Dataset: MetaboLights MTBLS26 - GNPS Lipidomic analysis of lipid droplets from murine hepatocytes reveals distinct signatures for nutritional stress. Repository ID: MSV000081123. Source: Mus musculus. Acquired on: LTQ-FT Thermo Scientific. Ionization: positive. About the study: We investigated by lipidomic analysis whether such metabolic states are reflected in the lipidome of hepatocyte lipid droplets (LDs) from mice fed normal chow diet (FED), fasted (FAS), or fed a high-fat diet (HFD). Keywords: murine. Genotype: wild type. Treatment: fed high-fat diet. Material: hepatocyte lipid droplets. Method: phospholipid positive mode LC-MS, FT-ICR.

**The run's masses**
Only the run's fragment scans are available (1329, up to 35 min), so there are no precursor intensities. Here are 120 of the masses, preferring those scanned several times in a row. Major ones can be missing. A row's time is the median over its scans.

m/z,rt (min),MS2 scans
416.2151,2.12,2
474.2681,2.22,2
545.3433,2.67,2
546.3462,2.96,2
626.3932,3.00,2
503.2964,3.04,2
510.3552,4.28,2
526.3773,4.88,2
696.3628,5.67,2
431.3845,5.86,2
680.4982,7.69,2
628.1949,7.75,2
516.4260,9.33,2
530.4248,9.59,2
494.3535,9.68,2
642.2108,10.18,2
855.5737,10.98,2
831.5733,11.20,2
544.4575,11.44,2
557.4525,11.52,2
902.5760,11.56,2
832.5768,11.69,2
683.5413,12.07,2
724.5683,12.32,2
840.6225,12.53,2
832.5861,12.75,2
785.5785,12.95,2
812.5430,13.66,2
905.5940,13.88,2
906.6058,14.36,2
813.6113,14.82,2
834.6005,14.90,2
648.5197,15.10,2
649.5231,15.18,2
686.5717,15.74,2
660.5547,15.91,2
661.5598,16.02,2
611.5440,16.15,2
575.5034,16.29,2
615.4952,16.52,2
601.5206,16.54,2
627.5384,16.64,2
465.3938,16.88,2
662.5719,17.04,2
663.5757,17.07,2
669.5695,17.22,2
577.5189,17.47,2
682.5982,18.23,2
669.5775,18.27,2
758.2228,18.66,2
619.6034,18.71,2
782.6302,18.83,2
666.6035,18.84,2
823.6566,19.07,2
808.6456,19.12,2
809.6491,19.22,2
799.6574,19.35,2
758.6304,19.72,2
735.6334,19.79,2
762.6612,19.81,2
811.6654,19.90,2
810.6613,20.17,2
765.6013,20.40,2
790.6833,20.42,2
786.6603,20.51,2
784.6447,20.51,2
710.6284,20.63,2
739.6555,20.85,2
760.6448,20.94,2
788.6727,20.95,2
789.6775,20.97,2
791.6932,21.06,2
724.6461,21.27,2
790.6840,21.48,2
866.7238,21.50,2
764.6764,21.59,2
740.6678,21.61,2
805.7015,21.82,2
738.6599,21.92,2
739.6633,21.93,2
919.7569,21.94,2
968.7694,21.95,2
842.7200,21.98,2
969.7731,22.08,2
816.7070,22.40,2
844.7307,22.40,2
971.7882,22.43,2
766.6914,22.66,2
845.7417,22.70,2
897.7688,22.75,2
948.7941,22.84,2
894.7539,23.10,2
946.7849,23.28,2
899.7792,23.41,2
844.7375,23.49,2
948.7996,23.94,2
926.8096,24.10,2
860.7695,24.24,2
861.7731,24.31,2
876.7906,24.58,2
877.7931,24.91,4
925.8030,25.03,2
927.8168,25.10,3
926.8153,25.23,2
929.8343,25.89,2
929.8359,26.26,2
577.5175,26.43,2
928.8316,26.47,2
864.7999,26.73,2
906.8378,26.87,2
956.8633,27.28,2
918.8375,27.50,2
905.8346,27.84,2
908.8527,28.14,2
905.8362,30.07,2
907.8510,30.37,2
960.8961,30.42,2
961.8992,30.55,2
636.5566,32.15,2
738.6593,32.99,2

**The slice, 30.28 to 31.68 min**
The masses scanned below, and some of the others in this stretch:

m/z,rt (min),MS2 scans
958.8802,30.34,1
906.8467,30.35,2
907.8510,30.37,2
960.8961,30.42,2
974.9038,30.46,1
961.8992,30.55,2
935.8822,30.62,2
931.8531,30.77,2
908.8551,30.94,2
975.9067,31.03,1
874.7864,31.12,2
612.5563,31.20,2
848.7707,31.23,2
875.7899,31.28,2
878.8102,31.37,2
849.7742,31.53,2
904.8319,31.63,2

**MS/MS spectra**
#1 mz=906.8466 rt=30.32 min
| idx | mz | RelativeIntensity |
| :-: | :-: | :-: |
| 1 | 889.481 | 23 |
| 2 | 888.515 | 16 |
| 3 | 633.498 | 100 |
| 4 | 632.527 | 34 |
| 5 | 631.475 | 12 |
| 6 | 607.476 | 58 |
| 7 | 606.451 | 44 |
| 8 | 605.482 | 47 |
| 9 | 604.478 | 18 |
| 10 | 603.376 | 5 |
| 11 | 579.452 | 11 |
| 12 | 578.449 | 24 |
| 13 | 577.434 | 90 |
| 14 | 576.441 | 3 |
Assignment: Ion formula probably C57H112NO6+. This scan alone may not settle the call. Much of the strong signal is not assigned to this ion.

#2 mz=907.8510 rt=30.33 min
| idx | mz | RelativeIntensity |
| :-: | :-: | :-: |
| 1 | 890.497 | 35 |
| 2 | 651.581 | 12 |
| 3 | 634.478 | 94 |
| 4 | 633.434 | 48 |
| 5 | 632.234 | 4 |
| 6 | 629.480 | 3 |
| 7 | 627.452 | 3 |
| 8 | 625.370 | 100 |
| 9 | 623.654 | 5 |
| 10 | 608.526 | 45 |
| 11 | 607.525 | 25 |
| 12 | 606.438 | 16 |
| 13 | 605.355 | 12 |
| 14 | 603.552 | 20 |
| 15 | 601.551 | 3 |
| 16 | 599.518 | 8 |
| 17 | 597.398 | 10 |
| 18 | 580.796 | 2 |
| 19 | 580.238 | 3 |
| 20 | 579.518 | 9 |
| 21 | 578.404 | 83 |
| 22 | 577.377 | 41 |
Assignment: Ion formula probably C57H112NO6+. The selected precursor is its M+1 isotope peak.

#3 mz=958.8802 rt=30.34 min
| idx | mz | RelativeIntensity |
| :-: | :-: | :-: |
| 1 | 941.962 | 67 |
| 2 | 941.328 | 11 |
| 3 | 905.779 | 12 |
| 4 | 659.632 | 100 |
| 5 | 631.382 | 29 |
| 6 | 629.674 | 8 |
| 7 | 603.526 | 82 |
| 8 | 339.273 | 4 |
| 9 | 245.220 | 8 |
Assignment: Ion formula probably C61H116NO6+.
Annotated peaks: 659.632 = C44H83O3+

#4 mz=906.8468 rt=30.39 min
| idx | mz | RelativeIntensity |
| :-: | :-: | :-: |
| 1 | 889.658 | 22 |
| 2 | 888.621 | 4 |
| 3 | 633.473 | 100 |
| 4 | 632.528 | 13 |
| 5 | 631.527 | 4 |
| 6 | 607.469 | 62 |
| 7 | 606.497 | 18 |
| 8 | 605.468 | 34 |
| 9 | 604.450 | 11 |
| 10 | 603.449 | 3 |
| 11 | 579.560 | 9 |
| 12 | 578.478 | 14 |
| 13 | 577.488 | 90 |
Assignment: Ion formula probably C57H112NO6+. Much of the strong signal is not assigned to this ion.

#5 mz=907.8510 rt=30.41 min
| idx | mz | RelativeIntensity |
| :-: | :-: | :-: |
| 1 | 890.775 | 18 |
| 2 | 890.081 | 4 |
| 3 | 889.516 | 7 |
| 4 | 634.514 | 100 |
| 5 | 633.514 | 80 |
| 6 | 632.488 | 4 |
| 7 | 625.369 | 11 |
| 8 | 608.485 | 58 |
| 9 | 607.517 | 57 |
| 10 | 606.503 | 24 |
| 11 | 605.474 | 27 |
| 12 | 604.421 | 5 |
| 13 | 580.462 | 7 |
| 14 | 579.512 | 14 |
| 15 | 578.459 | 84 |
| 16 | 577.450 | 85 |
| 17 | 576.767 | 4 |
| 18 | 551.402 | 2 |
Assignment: Ion formula probably C57H112NO6+. The selected precursor is its M+1 isotope peak.

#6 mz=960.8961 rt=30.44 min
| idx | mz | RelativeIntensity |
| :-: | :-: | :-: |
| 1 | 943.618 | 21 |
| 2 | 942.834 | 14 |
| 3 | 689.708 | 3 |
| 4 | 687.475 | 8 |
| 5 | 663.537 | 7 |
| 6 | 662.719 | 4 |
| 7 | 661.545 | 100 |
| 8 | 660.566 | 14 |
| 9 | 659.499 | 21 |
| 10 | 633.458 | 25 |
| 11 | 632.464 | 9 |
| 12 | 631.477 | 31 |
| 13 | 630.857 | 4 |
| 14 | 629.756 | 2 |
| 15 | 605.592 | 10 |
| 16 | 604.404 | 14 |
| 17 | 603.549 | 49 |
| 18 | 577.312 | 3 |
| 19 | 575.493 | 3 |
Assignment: Ion formula probably C61H118NO6+. Much of the strong signal is not assigned to this ion.

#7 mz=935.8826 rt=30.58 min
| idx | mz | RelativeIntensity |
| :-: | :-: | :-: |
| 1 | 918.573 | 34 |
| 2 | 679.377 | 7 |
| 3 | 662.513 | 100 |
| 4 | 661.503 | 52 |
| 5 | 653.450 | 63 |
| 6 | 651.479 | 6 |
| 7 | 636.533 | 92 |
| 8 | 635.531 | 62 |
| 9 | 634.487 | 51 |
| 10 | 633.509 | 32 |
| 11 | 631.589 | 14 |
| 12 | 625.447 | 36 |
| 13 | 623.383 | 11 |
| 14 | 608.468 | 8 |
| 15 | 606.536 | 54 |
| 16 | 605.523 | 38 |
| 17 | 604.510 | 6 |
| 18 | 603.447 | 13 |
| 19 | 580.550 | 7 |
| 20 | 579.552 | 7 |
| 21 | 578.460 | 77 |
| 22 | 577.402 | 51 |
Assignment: Ion formula probably C59H116NO6+. The selected precursor is its M+1 isotope peak.

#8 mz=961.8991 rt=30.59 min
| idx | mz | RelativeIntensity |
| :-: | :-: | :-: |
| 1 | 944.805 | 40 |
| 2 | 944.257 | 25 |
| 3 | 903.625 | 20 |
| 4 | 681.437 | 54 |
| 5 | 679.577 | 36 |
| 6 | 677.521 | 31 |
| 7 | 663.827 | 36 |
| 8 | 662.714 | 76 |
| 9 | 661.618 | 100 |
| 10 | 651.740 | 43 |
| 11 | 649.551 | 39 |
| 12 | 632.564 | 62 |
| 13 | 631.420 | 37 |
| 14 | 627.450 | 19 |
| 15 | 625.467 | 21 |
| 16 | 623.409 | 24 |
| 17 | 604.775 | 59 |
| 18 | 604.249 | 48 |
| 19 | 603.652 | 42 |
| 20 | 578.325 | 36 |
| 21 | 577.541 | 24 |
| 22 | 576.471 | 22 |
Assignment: Ion formula probably C61H118NO6+. The selected precursor is its M+1 isotope peak.

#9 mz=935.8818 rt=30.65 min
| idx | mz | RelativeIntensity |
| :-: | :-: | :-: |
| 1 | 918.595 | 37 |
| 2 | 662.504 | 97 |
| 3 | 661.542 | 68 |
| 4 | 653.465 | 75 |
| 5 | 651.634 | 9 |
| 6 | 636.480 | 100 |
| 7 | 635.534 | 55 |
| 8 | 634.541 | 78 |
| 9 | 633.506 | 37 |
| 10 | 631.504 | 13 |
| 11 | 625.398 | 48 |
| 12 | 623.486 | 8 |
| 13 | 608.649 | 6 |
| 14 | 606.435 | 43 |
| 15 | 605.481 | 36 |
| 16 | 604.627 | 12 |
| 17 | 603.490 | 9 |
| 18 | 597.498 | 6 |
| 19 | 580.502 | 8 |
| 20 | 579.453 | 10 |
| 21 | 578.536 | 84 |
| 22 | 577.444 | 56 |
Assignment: Ion formula probably C59H116NO6+. The selected precursor is its M+1 isotope peak.

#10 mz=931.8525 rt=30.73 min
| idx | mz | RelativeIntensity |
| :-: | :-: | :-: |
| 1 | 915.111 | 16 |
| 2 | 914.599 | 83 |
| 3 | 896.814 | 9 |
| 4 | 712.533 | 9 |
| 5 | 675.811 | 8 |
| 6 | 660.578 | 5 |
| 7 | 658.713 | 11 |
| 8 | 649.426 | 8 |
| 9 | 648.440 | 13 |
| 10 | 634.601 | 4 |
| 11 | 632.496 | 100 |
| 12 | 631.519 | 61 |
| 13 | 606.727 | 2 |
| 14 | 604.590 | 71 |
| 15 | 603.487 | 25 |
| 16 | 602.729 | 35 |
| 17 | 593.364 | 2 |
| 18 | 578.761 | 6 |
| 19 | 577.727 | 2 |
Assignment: Ion formula probably C59H112NO6+. The selected precursor is its M+1 isotope peak.

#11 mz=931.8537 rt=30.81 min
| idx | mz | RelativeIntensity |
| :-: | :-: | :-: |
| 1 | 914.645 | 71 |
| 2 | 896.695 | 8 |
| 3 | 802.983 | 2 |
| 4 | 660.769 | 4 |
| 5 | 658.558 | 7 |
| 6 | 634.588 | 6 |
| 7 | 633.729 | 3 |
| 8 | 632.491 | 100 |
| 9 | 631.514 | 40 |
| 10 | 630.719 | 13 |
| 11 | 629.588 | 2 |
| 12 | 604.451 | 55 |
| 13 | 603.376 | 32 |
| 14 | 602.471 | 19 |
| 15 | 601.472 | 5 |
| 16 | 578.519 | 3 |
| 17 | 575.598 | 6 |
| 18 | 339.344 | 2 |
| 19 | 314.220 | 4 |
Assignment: Ion formula probably C59H112NO6+. The selected precursor is its M+1 isotope peak.

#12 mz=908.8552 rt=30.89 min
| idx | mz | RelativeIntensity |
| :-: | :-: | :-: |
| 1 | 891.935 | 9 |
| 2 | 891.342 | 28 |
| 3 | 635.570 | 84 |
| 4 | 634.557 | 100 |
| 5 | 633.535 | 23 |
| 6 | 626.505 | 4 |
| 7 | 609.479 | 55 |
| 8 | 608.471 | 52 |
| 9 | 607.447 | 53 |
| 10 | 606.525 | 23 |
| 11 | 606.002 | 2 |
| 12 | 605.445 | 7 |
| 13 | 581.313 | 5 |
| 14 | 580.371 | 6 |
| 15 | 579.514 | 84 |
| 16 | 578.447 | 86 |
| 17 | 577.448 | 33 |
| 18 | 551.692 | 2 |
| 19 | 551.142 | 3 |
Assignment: Ion formula probably C57H112NO6+. The selected precursor is its M+2 isotope peak.

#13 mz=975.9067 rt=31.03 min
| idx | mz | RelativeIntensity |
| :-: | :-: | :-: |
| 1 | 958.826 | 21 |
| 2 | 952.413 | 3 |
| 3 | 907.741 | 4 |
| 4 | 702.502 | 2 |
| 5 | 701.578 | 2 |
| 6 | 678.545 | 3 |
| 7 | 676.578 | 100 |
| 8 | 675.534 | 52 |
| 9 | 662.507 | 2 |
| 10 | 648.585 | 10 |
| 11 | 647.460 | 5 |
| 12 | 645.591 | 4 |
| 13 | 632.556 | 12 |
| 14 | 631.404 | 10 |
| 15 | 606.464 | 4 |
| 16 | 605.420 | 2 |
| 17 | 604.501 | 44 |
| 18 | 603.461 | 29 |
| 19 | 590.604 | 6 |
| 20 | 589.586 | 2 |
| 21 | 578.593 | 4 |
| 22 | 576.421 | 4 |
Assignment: Ion formula probably C62H120NO6+. The selected precursor is its M+1 isotope peak.

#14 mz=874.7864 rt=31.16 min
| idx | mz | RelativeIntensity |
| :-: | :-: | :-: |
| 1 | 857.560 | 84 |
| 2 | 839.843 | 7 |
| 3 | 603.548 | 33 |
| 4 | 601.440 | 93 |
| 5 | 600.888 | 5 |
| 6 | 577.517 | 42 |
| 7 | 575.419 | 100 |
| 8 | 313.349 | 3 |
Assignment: Ion formula probably C55H104NO6+. This scan alone may not settle the call. Much of the strong signal is not assigned to this ion.

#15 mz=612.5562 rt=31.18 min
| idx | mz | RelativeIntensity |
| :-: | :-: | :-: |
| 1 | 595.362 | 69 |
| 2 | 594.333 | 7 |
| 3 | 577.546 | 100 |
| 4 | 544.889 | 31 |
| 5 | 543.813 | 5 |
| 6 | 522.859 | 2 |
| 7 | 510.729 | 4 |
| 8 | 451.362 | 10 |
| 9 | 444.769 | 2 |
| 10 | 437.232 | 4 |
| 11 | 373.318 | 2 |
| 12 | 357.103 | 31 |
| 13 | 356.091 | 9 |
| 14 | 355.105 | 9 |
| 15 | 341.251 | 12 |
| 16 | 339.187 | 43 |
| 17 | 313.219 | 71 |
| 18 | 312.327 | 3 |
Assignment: Ion formula probably C37H74NO5+. This scan alone may not settle the call. Much of the strong signal is not assigned to this ion.

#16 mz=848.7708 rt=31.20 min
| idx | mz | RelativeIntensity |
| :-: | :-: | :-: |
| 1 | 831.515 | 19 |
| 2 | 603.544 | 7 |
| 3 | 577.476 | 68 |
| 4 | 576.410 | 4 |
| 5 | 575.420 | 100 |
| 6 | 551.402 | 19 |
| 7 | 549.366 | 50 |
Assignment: Ion formula probably C53H102NO6+. Much of the strong signal is not assigned to this ion.

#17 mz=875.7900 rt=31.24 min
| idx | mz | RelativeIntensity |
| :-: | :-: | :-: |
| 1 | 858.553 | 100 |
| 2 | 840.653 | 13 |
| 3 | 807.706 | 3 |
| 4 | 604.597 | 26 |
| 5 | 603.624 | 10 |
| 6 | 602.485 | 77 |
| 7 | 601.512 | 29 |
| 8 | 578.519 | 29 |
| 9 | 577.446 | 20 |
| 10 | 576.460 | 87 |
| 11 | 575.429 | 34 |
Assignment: Ion formula probably C55H104NO6+. The selected precursor is its M+1 isotope peak.

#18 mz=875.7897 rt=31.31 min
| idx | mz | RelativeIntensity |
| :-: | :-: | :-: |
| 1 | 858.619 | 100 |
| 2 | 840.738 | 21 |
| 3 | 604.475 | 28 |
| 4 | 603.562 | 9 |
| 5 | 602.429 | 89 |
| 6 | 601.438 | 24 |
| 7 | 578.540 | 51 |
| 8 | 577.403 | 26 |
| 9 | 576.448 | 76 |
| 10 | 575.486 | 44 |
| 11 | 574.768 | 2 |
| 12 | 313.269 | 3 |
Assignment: Ion formula probably C55H104NO6+. The selected precursor is its M+1 isotope peak.

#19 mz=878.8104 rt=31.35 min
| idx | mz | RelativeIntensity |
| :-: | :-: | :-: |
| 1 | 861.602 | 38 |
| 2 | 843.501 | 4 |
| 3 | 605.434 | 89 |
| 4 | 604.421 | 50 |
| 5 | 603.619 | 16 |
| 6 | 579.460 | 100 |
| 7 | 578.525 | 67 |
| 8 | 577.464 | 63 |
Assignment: Ion formula probably C55H106NO6+. The selected precursor is its M+2 isotope peak.

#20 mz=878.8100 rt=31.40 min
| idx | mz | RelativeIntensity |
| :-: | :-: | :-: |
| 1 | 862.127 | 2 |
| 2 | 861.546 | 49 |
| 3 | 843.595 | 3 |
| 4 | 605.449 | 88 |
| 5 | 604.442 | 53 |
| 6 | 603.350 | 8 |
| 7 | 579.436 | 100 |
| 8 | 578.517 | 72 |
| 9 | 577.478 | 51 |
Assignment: Ion formula probably C55H106NO6+. The selected precursor is its M+2 isotope peak.

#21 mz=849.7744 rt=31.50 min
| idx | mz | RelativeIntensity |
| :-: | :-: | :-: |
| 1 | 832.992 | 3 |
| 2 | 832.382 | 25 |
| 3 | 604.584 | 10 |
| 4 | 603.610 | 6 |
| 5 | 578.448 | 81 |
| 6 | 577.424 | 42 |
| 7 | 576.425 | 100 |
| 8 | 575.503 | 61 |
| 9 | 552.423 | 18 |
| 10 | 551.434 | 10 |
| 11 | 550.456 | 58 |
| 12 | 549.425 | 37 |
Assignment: Ion formula probably C53H102NO6+. The selected precursor is its M+1 isotope peak.

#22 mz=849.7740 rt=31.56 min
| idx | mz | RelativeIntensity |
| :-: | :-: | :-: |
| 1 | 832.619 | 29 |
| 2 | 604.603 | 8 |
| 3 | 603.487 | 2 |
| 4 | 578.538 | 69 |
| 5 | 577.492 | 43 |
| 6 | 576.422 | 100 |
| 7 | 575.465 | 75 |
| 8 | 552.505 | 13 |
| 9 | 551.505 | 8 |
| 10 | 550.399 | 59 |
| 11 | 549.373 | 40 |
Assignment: Ion formula probably C53H102NO6+. The selected precursor is its M+1 isotope peak.

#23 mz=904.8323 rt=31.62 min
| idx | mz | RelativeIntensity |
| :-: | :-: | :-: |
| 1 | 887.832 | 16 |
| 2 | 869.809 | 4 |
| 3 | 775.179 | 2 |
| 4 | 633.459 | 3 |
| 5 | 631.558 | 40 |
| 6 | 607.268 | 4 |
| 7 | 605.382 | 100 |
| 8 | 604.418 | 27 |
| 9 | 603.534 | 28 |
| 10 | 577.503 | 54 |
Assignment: The ion is C57H110NO6+. Class: Glycerolipids.
Annotated peaks: 603.534 = C39H71O4+

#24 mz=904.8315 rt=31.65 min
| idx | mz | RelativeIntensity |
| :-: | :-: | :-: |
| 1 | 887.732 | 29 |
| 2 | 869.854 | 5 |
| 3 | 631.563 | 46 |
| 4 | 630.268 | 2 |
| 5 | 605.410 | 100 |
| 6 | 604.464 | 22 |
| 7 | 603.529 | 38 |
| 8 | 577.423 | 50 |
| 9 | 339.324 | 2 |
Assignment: The ion is C57H110NO6+. Much of the strong signal is not assigned to this ion.

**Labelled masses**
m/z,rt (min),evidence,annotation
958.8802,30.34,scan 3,tentatively C61H116NO6+
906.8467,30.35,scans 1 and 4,tentatively C57H112NO6+ (the spectrum may be mixed)
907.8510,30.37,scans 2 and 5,perhaps an isotope peak of C57H112NO6+
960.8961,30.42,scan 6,tentatively C61H118NO6+ (the spectrum may be mixed)
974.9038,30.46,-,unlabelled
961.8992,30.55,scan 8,perhaps an isotope peak of C61H118NO6+
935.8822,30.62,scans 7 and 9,perhaps an isotope peak of C59H116NO6+
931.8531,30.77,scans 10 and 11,perhaps an isotope peak of C59H112NO6+
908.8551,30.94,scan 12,perhaps an isotope peak of C57H112NO6+
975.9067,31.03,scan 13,perhaps an isotope peak of C62H120NO6+
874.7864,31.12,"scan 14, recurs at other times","tentatively C55H104NO6+ (the spectrum may be mixed) (perhaps background, or a peak's tail)"
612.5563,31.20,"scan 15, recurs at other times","tentatively C37H74NO5+ (the spectrum may be mixed) (perhaps background, or a peak's tail)"
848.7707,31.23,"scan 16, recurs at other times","tentatively C53H102NO6+ (the spectrum may be mixed) (perhaps background, or a peak's tail)"
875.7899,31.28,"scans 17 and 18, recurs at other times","perhaps an isotope peak of C55H104NO6+ (perhaps background, or a peak's tail)"
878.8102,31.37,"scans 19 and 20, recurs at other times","perhaps an isotope peak of C55H106NO6+ (perhaps background, or a peak's tail)"
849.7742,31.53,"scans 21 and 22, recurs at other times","perhaps an isotope peak of C53H102NO6+ (perhaps background, or a peak's tail)"
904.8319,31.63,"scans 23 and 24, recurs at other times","C57H110NO6+ (perhaps background, or a peak's tail)"